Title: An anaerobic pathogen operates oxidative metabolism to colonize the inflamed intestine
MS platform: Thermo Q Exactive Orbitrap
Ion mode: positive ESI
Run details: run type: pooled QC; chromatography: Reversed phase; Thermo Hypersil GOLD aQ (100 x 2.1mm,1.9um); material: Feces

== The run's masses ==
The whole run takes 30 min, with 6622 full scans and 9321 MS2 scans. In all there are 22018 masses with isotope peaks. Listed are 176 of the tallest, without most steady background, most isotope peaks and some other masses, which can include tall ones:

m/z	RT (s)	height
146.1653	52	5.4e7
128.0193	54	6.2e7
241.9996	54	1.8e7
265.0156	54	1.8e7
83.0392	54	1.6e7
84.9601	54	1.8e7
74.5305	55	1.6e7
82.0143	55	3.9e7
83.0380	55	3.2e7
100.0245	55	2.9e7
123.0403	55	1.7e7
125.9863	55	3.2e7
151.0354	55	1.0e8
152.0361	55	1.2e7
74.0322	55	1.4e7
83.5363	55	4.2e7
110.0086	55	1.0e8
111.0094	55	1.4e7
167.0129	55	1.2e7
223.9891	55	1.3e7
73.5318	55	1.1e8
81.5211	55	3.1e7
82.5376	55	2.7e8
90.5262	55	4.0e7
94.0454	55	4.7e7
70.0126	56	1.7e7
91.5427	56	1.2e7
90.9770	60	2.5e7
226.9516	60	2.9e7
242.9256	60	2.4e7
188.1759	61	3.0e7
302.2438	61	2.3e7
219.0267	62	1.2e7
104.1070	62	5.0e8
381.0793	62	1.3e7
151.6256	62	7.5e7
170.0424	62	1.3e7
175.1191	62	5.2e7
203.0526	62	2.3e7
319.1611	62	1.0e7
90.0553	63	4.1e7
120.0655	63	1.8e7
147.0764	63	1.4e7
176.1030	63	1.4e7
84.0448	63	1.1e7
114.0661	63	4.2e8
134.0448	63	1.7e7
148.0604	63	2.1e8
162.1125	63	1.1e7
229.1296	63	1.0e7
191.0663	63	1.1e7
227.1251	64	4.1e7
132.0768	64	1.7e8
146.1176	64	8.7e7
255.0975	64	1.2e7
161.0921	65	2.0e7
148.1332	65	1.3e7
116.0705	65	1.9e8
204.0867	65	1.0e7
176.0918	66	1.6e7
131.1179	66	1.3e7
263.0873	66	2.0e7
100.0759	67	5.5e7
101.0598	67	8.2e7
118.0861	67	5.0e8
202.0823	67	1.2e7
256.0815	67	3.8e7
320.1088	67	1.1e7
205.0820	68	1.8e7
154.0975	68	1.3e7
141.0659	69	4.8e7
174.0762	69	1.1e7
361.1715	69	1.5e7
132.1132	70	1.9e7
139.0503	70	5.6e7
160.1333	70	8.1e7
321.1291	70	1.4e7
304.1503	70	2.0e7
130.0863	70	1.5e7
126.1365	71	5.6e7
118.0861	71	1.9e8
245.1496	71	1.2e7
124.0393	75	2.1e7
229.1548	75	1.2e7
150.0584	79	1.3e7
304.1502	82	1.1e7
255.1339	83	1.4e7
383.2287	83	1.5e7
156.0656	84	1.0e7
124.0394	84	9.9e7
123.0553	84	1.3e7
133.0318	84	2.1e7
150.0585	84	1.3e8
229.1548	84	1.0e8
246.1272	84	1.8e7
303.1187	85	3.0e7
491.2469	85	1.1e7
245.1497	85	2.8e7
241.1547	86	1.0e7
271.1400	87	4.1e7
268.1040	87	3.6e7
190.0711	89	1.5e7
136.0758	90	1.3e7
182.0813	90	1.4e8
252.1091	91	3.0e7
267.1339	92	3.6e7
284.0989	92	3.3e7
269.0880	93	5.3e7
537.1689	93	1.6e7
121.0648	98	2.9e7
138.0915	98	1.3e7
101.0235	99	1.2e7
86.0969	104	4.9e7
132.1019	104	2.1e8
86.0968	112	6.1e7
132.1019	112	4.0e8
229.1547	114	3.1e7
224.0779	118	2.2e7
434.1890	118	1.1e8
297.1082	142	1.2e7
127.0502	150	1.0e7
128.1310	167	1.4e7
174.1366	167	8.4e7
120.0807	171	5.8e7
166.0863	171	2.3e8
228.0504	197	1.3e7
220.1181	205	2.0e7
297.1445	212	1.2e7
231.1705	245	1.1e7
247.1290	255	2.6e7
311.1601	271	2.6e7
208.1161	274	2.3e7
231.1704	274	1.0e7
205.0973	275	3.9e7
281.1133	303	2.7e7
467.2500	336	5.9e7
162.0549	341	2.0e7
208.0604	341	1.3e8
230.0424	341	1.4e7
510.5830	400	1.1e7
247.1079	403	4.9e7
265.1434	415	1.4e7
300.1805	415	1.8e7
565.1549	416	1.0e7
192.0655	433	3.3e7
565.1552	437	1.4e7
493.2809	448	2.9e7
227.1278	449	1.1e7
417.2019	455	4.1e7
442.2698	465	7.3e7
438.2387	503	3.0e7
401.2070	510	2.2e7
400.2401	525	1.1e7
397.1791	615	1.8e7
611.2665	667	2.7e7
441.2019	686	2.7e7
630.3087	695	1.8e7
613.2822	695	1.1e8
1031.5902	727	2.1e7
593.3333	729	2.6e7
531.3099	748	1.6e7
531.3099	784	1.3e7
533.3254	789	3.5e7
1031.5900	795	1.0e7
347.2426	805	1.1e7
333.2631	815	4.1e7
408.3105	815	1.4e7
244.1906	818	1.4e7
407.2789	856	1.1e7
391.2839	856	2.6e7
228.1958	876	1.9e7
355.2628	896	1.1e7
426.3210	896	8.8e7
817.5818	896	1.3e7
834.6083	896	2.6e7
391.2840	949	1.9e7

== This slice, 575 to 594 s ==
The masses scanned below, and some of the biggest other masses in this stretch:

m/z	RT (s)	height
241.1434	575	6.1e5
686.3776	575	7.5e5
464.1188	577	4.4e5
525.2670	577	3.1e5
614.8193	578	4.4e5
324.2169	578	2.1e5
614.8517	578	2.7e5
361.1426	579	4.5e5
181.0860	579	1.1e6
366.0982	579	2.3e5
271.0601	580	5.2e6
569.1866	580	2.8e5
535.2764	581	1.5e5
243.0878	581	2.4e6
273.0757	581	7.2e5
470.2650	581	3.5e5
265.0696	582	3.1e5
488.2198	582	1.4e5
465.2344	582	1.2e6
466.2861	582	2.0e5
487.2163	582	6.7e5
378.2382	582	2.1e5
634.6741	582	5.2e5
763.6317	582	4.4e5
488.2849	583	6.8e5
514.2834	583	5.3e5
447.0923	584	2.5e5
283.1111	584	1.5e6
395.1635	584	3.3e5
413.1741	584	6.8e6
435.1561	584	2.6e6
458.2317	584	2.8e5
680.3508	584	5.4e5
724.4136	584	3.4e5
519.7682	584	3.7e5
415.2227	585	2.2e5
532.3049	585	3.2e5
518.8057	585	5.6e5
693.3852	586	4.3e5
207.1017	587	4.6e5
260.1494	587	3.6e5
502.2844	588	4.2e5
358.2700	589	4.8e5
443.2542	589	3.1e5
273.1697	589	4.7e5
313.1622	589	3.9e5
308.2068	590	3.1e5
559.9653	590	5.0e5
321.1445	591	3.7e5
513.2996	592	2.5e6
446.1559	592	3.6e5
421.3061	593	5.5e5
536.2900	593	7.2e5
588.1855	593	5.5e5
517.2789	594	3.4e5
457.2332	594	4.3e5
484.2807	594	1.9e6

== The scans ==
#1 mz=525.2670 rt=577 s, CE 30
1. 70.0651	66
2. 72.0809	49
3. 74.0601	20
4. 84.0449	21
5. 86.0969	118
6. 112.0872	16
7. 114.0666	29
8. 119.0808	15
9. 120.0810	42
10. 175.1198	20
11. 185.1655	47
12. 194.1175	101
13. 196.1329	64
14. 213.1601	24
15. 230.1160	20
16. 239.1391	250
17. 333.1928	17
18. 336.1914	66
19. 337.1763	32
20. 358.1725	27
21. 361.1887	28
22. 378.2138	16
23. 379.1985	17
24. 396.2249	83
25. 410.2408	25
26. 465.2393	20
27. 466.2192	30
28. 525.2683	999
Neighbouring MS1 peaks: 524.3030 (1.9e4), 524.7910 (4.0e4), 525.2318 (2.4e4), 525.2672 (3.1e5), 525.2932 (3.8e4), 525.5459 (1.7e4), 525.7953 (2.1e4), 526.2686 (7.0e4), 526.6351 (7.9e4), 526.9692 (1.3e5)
Precursor loses C5H7NO3 to 396.2249. Candidate ion formulas, none certain: C23H37N6O8+, score 0.53. If right, neutral C23H36N6O8, [M+H]+. Assuming C23H37N6O8+: assigned product ions: 466.2192 C22H32N3O8+, 410.2408 C19H32N5O5+, 396.2249 C18H30N5O5+, 379.1985 C18H27N4O5+, 378.2138 C18H28N5O4+, 358.1725 C14H24N5O6+, 337.1763 C17H25N2O5+, 336.1914 C17H26N3O4+, 333.1928 C17H25N4O3+, 239.1391 C12H19N2O3+, 213.1601 C11H21N2O2+, 196.1329 C11H18NO2+, 194.1175 C11H16NO2+, 185.1655 C10H21N2O+, 175.1198 C6H15N4O2+, 120.0810 C8H10N+, 119.0808 C4H11N2O2+, 114.0666 C4H8N3O+, 112.0872 C5H10N3+, 86.0969 C5H12N+, 84.0449 C4H6NO+, 74.0601 C3H8NO+, 72.0809 C4H10N+, 70.0651 C4H8N+. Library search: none.

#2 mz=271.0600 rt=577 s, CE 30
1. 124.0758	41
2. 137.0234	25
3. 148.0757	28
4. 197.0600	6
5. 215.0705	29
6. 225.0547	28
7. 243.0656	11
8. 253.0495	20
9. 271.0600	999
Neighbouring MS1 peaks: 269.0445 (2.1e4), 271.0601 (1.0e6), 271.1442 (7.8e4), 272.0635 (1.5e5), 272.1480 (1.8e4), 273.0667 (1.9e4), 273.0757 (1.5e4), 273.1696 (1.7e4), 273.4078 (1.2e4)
The ion is C15H11O5+. May be an in-source fragment. Estimated probability 1.00.
Peak assignments:
  271.0600 = C15H11O5+ precursor
  253.0495 = C15H9O4+ loss of H2O
  243.0656 = C14H11O4+ loss of CO
  225.0547 = C14H9O3+ loss of CH2O2
  215.0705 = C13H11O3+ loss of C2O2
  197.0600 = C13H9O2+ loss of C2H2O3
  137.0234 = C7H5O3+

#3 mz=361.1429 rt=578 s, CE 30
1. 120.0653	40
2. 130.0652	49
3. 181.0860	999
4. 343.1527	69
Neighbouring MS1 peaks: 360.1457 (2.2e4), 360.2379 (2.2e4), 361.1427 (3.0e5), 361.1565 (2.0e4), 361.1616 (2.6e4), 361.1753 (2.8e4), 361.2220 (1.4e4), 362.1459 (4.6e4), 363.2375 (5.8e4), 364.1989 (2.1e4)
Ion formula probably C15H25N2O6S+. Another ion of the same compound would help confirm this. Estimated probability 0.88.
Peak assignments:
  181.0860 = C10H13O3+
  130.0652 = C9H8N+
  120.0653 = C4H10NO3+

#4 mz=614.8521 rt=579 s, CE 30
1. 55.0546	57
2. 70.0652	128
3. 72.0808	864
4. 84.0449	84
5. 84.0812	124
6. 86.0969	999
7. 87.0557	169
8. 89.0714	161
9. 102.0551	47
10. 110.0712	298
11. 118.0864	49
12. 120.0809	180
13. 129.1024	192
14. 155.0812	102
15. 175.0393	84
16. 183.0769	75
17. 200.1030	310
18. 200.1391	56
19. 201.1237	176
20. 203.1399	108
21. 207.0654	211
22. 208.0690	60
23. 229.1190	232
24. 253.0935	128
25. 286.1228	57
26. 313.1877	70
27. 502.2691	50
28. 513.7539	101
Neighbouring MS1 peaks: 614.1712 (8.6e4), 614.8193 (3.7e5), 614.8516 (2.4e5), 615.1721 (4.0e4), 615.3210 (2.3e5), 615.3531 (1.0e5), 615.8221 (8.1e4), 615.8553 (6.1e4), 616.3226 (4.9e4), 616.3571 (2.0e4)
Low-mass fragments fit 155.0812 C7H11N2O2+, 129.1024 C6H13N2O+, 120.0809 C8H10N+, 110.0712 C5H8N3+, 89.0714 C3H9N2O+, 87.0557 C3H7N2O+, 86.0969 C5H12N+, 84.0812 C5H10N+, 84.0449 C4H6NO+, 72.0808 C4H10N+, 70.0652 C4H8N+, 55.0546 C4H7+. Possible markers: 120.0809 (phenylalanine immonium), 110.0712 (histidine immonium), 86.0969 (leucine or isoleucine immonium). No confident formula. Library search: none. The spectrum may be mixed.

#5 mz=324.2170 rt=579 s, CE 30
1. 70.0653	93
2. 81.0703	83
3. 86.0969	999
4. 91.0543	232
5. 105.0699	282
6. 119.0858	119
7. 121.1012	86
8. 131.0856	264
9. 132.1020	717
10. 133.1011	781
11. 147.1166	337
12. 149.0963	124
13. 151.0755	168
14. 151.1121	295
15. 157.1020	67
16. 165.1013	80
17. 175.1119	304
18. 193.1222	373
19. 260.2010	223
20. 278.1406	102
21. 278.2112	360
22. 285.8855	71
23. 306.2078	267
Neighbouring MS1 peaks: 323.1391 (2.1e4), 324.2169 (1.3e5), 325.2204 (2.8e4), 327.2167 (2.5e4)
Likely JA-L-Ile, CCC=CCC1C(=O)CCC1CC(=O)NC(C(=O)O)C(C)CC or a close isomer (C18H29NO4, [M+H]+). Estimated probability 0.89. Likely class: Carboxylic acids and derivatives.
Ranked candidates for C18H29NO4 [M+H]+:
  JA-L-Ile, CCC=CCC1C(=O)CCC1CC(=O)NC(C(=O)O)C(C)CC 45%
  CCC=CCC1C(=O)CCC1CC(=O)NC(CC(C)C)C(=O)O 3%
  none of these 52%
Peak assignments:
  278.2112 = C17H28NO2+ loss of CH2O2
  260.2010 = C17H26NO+ loss of CH2O2 + H2O
  193.1222 = C12H17O2+
  175.1119 = C12H15O+
  157.1020 = C12H13+
  151.1121 = C10H15O+
  151.0755 = C9H11O2+
  149.0963 = C10H13O+
  147.1166 = C11H15+
  133.1011 = C10H13+
  132.1020 = C6H14NO2+
  131.0856 = C10H11+
  121.1012 = C9H13+
  119.0858 = C9H11+
  105.0699 = C8H9+
  91.0543 = C7H7+
  86.0969 = C5H12N+
  81.0703 = C6H9+
  70.0653 = C4H8N+

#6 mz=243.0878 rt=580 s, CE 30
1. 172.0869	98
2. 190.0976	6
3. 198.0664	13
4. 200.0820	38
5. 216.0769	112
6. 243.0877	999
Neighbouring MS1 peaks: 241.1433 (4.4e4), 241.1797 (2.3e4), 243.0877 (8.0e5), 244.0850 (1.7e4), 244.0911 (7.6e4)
Putatively lumichrome (C12H10N4O2, [M+H]+): Cc1cc2nc3nc(O)nc(O)c3nc2cc1C. (Pteridines and derivatives).
Peak assignments:
  243.0877 = C12H11N4O2+ precursor
  216.0769 = C11H10N3O2+ loss of HCN
  200.0820 = C11H10N3O+ loss of HNCO
  198.0664 = C11H8N3O+ loss of CH3NO
  172.0869 = C10H10N3+ loss of C2HNO2

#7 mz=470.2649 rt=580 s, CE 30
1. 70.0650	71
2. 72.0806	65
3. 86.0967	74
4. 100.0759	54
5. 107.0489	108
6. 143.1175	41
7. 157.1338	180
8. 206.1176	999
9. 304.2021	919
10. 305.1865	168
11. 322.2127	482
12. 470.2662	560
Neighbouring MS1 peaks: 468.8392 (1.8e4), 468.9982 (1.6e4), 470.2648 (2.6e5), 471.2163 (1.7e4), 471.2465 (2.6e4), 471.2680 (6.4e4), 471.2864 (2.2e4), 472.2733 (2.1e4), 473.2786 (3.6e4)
Ion formula probably C26H36N3O5+. Estimated probability 0.57.
Ranked candidates for C26H35N3O5 [M+H]+:
  O=CNCCCCN(CCCNC(=O)CCc1ccc(O)cc1)C(=O)CCc1ccc(O)cc1 (in silico) 13%
  none of these 87%
Peak assignments:
  470.2662 = C26H36N3O5+ precursor
  322.2127 = C17H28N3O3+
  305.1865 = C17H25N2O3+
  304.2021 = C17H26N3O2+
  206.1176 = C12H16NO2+
  157.1338 = C8H17N2O+
  143.1175 = C7H15N2O+
  107.0489 = C7H7O+
  100.0759 = C5H10NO+
  86.0967 = C5H12N+
  72.0806 = C4H10N+
  70.0650 = C4H8N+

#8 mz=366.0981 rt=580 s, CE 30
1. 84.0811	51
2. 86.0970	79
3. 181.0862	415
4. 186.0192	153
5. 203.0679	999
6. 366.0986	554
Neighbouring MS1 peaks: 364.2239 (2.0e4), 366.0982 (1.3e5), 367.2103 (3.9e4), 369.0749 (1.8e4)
Likely formula C15H21NO6S ([M+Na]+, ion C15H21NNaO6S+). Another ion of the same compound would help confirm this. Estimated probability 0.84.
Peak assignments:
  366.0986 = C15H21NNaO6S+ precursor
  203.0679 = C10H12NaO3+
  181.0862 = C10H13O3+
  86.0970 = C5H12N+
  84.0811 = C5H10N+

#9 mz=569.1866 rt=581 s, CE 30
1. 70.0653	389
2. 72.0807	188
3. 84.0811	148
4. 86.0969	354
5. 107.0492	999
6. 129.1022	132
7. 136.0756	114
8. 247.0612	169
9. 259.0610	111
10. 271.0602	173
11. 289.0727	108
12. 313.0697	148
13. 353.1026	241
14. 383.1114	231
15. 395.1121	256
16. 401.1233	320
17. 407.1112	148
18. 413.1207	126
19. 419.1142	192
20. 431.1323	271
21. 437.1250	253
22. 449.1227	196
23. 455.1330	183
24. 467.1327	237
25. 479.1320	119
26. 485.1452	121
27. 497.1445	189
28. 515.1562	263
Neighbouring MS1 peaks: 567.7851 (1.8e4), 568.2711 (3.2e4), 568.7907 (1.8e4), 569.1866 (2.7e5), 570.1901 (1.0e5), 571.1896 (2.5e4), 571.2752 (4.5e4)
Precursor loses 3 H2O to 515.1562. Low-mass fragments fit 136.0756 C8H10NO+, 129.1022 C6H13N2O+, 107.0492 C7H7O+, 86.0969 C5H12N+, 84.0811 C5H10N+, 72.0807 C4H10N+, 70.0653 C4H8N+. Possible markers: 86.0969 (leucine or isoleucine immonium), 70.0653 (proline immonium). No confident formula. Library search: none.

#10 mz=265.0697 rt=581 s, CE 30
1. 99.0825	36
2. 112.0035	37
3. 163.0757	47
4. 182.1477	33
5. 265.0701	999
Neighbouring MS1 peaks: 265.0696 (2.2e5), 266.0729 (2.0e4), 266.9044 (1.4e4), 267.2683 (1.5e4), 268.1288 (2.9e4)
Appears at about the same time as scan 6, and together they fit one molecule, C12H10N4O2, as [M+H]+ there and [M+Na]+ here. The ion is then C12H10N4NaO2+.

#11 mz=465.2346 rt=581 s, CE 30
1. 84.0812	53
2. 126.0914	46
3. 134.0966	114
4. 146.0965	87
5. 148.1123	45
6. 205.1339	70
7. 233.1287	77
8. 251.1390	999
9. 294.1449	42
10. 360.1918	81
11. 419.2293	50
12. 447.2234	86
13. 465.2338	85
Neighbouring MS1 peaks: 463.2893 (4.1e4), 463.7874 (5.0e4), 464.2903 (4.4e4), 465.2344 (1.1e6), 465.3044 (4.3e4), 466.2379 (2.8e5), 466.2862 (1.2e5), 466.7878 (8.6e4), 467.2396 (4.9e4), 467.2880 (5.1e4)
Candidate ion formulas, none certain: C22H33N4O7+, score 0.87. If right, neutral C22H32N4O7, [M+H]+. Assuming C22H33N4O7+: peaks explained: 447.2234 C22H31N4O6+, 419.2293 C21H31N4O5+, 360.1918 C19H26N3O4+, 294.1449 C14H20N3O4+, 251.1390 C13H19N2O3+, 233.1287 C13H17N2O2+, 205.1339 C12H17N2O+, 148.1123 C10H14N+, 146.0965 C10H12N+, 134.0966 C9H12N+, 126.0914 C7H12NO+, 84.0812 C5H10N+. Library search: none.

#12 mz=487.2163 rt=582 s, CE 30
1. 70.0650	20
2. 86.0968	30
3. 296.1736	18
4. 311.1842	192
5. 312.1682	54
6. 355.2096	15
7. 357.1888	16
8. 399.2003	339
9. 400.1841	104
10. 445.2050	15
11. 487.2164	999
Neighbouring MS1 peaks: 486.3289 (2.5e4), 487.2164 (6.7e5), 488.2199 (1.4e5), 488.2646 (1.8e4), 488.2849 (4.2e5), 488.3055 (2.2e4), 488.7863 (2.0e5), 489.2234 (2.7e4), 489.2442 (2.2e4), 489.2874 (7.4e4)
Ion formula probably C22H32N4NaO7+. Estimated probability 0.58.
Peak assignments:
  487.2164 = C22H32N4NaO7+ precursor
  445.2050 = C20H30N4NaO6+ loss of C2H2O
  400.1841 = C19H27N3NaO5+ loss of C3H5NO2
  399.2003 = C19H28N4NaO4+ loss of C3H4O3
  312.1682 = C16H23N3NaO2+
  311.1842 = C16H24N4NaO+
  296.1736 = C16H23N3NaO+
  86.0968 = C5H12N+
  70.0650 = C4H8N+

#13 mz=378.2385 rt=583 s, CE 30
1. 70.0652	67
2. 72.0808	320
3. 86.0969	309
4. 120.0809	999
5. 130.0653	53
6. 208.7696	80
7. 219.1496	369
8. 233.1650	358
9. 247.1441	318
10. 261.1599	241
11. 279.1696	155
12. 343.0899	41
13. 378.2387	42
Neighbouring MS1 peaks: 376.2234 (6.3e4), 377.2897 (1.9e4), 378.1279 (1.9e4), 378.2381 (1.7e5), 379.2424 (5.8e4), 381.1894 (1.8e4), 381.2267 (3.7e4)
[M+H]+ of C20H31N3O4; a weak lead is Ile-Val-Phe, CCC(C)C(N)C(=O)NC(C(=O)NC(Cc1ccccc1)C(=O)O)C(C)C or something close to it. A better scan would help confirm this. Estimated probability 0.52.
Ranked candidates for C20H31N3O4 [M+H]+:
  Ile-Val-Phe, CCC(C)C(N)C(=O)NC(C(=O)NC(Cc1ccccc1)C(=O)O)C(C)C 40%
  Leu-Val-Phe, CC(C)CC(N)C(=O)NC(C(=O)NC(Cc1ccccc1)C(=O)O)C(C)C 4%
  Val-Ile-Phe, CCC(C)C(NC(=O)C(N)C(C)C)C(=O)NC(Cc1ccccc1)C(=O)O 3%
  none of these 53%
Peak assignments:
  378.2387 = C20H32N3O4+ precursor
  279.1696 = C15H23N2O3+ loss of C5H9NO
  261.1599 = C15H21N2O2+
  247.1441 = C14H19N2O2+
  233.1650 = C14H21N2O+
  219.1496 = C13H19N2O+
  130.0653 = C9H8N+
  120.0809 = C8H10N+
  86.0969 = C5H12N+
  72.0808 = C4H10N+
  70.0652 = C4H8N+

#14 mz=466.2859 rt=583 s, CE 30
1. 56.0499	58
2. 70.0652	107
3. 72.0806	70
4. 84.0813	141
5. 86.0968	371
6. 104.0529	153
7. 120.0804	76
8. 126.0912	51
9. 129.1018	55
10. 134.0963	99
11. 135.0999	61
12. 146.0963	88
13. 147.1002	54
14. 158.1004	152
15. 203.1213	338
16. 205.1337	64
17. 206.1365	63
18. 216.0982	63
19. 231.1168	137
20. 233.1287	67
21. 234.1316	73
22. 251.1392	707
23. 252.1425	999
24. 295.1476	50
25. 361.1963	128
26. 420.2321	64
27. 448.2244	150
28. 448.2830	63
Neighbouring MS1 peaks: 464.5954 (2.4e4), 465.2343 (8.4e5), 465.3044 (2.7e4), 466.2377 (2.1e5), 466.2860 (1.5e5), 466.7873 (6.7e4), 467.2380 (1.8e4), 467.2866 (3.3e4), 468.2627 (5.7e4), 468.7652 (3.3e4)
Low-mass fragments fit 146.0963 C10H12N+, 134.0963 C9H12N+, 129.1018 C6H13N2O+, 126.0912 C7H12NO+, 120.0804 C8H10N+, 86.0968 C5H12N+, 84.0813 C5H10N+, 72.0806 C4H10N+, 70.0652 C4H8N+, 56.0499 C3H6N+. Possible markers: 86.0968 (leucine or isoleucine immonium). No confident formula. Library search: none. The spectrum may be mixed.

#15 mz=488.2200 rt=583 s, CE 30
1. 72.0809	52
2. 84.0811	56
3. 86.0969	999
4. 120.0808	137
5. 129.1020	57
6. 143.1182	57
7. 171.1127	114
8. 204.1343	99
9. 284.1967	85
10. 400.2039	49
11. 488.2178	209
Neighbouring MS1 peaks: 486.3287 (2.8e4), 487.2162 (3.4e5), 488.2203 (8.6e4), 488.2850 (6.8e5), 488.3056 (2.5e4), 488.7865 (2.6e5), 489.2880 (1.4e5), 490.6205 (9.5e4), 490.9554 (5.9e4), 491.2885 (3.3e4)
Low-mass fragments fit 171.1127 C8H15N2O2+, 143.1182 C7H15N2O+, 129.1020 C6H13N2O+, 120.0808 C8H10N+, 86.0969 C5H12N+, 84.0811 C5H10N+, 72.0809 C4H10N+. Possible markers: 86.0969 (leucine or isoleucine immonium). No confident formula. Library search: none. The spectrum may be mixed.

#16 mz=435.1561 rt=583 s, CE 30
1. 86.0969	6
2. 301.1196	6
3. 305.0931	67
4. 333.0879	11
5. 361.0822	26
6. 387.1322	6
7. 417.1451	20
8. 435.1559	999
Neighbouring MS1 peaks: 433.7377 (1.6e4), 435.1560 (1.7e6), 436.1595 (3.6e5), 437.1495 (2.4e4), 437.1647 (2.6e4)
Likely formula C19H28N2O6S ([M+Na]+, ion C19H28N2NaO6S+). Estimated probability 0.88.
Ranked candidates for C19H28N2O6S [M+Na]+:
  CC(C)(CO)C(O)C(=O)NCCC(=O)NCCSC(=O)C(O)c1ccccc1 (in silico) 17%
  CC(C)(CO)C(O)C(=O)NCCC(=O)NCCSC(=O)Cc1ccc(O)cc1 (in silico) 5%
  none of these 78%
Peak assignments:
  435.1559 = C19H28N2NaO6S+ precursor
  417.1451 = C19H26N2NaO5S+ loss of H2O
  361.0822 = C15H18N2NaO5S+ loss of C4H10O
  333.0879 = C14H18N2NaO4S+
  305.0931 = C13H18N2NaO3S+
  301.1196 = C11H22N2NaO4S+
  86.0969 = C5H12N+

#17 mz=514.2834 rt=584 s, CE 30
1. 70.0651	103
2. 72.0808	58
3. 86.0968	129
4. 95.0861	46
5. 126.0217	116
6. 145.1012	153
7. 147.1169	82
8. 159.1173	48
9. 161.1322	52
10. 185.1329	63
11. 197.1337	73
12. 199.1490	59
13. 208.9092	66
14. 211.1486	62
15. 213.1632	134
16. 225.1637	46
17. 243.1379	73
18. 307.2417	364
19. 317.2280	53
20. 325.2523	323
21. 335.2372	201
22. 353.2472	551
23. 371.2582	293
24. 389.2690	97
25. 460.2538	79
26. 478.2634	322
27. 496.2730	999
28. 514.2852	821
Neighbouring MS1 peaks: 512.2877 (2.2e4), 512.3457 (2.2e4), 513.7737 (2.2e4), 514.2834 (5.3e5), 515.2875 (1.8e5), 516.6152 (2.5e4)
Likely CC(CCC(=O)NCCS(=O)(=O)O)C1CCC2C3C(O)CC4CC(O)CCC4(C)C3CC(=O)C12C or a close isomer (C26H43NO7S, [M+H]+). Estimated probability 0.73. Likely class: Steroids and steroid derivatives.
Ranked candidates for C26H43NO7S [M+H]+:
  CC(CCC(=O)NCCS(=O)(=O)O)C1CCC2C3C(O)CC4CC(O)CCC4(C)C3CC(=O)C12C 34%
  none of these 66%
Peak assignments:
  514.2852 = C26H44NO7S+ precursor
  496.2730 = C26H42NO6S+ loss of H2O
  478.2634 = C26H40NO5S+ loss of 2 H2O
  389.2690 = C24H37O4+
  371.2582 = C24H35O3+
  353.2472 = C24H33O2+
  335.2372 = C24H31O+
  325.2523 = C23H33O+
  307.2417 = C23H31+
  243.1379 = C16H19O2+
  225.1637 = C17H21+
  213.1632 = C16H21+
  211.1486 = C16H19+
  199.1490 = C15H19+
  185.1329 = C14H17+
  161.1322 = C12H17+
  159.1173 = C12H15+
  147.1169 = C11H15+
  145.1012 = C11H13+
  126.0217 = C2H8NO3S+
  95.0861 = C7H11+
  86.0968 = C5H12N+
  72.0808 = C4H10N+
  70.0651 = C4H8N+

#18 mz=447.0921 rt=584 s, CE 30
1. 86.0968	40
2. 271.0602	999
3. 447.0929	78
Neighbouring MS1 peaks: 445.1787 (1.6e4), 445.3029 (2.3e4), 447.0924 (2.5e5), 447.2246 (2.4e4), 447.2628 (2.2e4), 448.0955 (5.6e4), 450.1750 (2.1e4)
Likely formula C21H18O11 ([M+H]+, ion C21H19O11+). Estimated probability 0.86.
Peak assignments:
  447.0929 = C21H19O11+ precursor
  271.0602 = C15H11O5+

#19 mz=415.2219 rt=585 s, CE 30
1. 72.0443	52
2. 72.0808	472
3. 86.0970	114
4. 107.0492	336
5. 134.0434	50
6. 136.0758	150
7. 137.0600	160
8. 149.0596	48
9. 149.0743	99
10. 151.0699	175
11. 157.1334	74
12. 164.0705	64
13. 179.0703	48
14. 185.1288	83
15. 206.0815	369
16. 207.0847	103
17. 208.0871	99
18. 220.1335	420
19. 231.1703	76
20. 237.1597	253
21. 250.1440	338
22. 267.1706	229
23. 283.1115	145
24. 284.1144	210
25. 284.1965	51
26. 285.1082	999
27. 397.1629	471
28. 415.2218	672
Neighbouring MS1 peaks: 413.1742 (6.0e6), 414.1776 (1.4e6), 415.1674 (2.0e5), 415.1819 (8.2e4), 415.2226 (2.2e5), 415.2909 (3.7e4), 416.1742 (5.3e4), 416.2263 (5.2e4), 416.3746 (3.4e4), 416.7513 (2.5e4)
Low-mass fragments fit 157.1334 C8H17N2O+, 137.0600 C8H9O2+, 136.0758 C8H10NO+, 107.0492 C7H7O+, 86.0970 C5H12N+, 72.0808 C4H10N+, 72.0443 C3H6NO+. Possible markers: 136.0758 (tyrosine immonium). No confident formula. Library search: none. The spectrum may be mixed.

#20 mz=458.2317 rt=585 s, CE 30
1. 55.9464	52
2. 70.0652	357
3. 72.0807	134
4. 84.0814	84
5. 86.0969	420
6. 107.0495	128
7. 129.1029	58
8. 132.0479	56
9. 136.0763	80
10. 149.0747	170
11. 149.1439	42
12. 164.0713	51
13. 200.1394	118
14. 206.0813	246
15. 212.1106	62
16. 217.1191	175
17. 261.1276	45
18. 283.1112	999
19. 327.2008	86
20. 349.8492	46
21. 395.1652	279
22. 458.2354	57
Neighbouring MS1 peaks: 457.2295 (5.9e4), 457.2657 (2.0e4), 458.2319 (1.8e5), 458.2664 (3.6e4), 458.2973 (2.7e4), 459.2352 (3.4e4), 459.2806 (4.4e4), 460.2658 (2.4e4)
Low-mass fragments fit 107.0495 C7H7O+, 86.0969 C5H12N+, 72.0807 C4H10N+, 70.0652 C4H8N+. Possible markers: 86.0969 (leucine or isoleucine immonium), 70.0652 (proline immonium). Candidate ion formulas, none certain: C21H36N3O6S+, score 0.26. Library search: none.

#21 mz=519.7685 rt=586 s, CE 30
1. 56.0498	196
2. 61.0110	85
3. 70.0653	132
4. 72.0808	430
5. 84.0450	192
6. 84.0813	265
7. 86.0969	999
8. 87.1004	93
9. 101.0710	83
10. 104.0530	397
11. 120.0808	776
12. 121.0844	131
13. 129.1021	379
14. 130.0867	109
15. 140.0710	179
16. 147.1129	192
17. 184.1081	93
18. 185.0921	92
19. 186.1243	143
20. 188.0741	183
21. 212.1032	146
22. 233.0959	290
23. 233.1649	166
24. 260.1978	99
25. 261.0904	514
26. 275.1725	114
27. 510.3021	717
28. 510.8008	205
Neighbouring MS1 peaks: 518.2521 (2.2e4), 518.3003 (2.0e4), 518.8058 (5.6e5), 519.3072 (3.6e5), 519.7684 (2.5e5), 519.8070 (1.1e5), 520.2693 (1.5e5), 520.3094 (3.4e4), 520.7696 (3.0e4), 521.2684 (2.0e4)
Low-mass fragments fit 147.1129 C6H15N2O2+, 140.0710 C7H10NO2+, 130.0867 C6H12NO2+, 129.1021 C6H13N2O+, 120.0808 C8H10N+, 101.0710 C4H9N2O+, 86.0969 C5H12N+, 84.0813 C5H10N+, 84.0450 C4H6NO+, 72.0808 C4H10N+, 70.0653 C4H8N+, 56.0498 C3H6N+. Possible markers: 120.0808 (phenylalanine immonium), 86.0969 (leucine or isoleucine immonium), 84.0813 (lysine or pipecolate immonium). No confident formula. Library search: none. The spectrum may be mixed.

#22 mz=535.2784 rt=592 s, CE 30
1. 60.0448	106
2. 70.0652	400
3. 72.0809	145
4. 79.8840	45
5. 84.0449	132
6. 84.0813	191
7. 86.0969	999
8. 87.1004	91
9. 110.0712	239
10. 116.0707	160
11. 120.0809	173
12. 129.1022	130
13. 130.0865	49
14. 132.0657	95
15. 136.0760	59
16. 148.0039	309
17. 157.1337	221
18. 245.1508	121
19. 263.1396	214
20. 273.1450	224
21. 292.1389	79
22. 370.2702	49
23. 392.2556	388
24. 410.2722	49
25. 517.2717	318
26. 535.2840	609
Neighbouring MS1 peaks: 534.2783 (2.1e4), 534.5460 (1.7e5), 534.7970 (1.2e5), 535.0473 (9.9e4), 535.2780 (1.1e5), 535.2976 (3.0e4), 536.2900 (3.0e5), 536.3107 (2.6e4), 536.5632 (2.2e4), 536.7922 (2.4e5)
Low-mass fragments fit 157.1337 C8H17N2O+, 136.0760 C8H10NO+, 132.0657 C5H10NO3+, 129.1022 C6H13N2O+, 120.0809 C8H10N+, 116.0707 C5H10NO2+, 110.0712 C5H8N3+, 86.0969 C5H12N+, 84.0813 C5H10N+, 84.0449 C4H6NO+, 72.0809 C4H10N+, 70.0652 C4H8N+, 60.0448 C2H6NO+. Possible markers: 120.0809 (phenylalanine immonium), 110.0712 (histidine immonium), 86.0969 (leucine or isoleucine immonium). No confident formula. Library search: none. The spectrum may be mixed.

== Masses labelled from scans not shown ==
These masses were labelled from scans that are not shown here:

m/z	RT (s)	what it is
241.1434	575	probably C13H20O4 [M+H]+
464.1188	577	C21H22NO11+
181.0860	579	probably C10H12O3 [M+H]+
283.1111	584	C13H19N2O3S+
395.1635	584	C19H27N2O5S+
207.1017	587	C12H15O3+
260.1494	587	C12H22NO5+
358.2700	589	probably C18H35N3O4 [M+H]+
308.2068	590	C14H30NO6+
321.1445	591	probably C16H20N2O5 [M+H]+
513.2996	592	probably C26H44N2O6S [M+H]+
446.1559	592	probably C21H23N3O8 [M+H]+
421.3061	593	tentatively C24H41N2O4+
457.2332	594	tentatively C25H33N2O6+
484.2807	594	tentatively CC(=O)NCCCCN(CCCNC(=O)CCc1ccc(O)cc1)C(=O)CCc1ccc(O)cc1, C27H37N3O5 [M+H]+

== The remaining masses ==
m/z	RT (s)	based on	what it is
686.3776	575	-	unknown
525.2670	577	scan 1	unknown
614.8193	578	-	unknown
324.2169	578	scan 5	likely JA-L-Ile or an isomer, C18H29NO4 [M+H]+
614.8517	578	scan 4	unknown
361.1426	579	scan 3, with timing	probably [M+NH4]+ of the molecule that gives 366.0982 (C15H21NO6S)
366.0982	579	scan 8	probably C15H21NO6S [M+Na]+
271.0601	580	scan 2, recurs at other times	C15H11O5+ (perhaps background, or a peak's tail)
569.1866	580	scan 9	unknown
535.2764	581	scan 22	unknown
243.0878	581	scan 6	putatively lumichrome, C12H10N4O2 [M+H]+
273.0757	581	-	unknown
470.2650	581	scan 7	tentatively C26H36N3O5+
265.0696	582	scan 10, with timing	probably [M+Na]+ of the molecule that gives 243.0878 (putatively lumichrome)
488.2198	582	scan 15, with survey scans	probably an isotope peak of 487.2163
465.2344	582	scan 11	unknown
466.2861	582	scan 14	unknown
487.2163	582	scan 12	tentatively C22H32N4NaO7+
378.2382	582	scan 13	tentatively Ile-Val-Phe or an isomer, C20H31N3O4 [M+H]+
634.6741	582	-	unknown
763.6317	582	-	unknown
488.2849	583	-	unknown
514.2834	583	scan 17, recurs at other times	likely CC(CCC(=O)NCCS(=O)(=O)O)C1CCC2C3C(O)CC4CC(O)CCC4(C)C3CC(=O)C12C or an isomer, C26H43NO7S [M+H]+ (perhaps background, or a peak's tail)
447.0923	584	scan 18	probably C21H18O11 [M+H]+
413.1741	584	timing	probably [M+H]+ of the molecule that gives 435.1561 (C19H28N2O6S)
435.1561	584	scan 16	probably C19H28N2O6S [M+Na]+
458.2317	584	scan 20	unknown
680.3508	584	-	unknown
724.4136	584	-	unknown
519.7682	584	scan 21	unknown
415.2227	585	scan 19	unknown
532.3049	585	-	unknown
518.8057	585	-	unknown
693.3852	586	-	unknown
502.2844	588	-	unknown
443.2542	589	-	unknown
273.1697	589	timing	probably [M+H-H2O]+ of the molecule that gives 308.2068 (C14H26O6)
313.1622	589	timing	probably [M+Na]+ of the molecule that gives 308.2068 (C14H26O6)
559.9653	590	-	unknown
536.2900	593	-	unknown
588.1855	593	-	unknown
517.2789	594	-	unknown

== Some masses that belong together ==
- At 579 s, 2 masses probably come from one molecule, C15H21NO6S: 366.0982 [M+Na]+ and 361.1426 [M+NH4]+.
- At 581 s, 2 masses probably come from one molecule, putatively lumichrome (C12H10N4O2): 243.0878 [M+H]+ and 265.0696 [M+Na]+.
- At 584 s, 2 masses probably come from one molecule, C19H28N2O6S: 435.1561 [M+Na]+ and 413.1741 [M+H]+.
- At 590 s, 3 masses probably come from one molecule, C14H26O6: 308.2068 [M+NH4]+, 313.1622 [M+Na]+ and 273.1697 [M+H-H2O]+.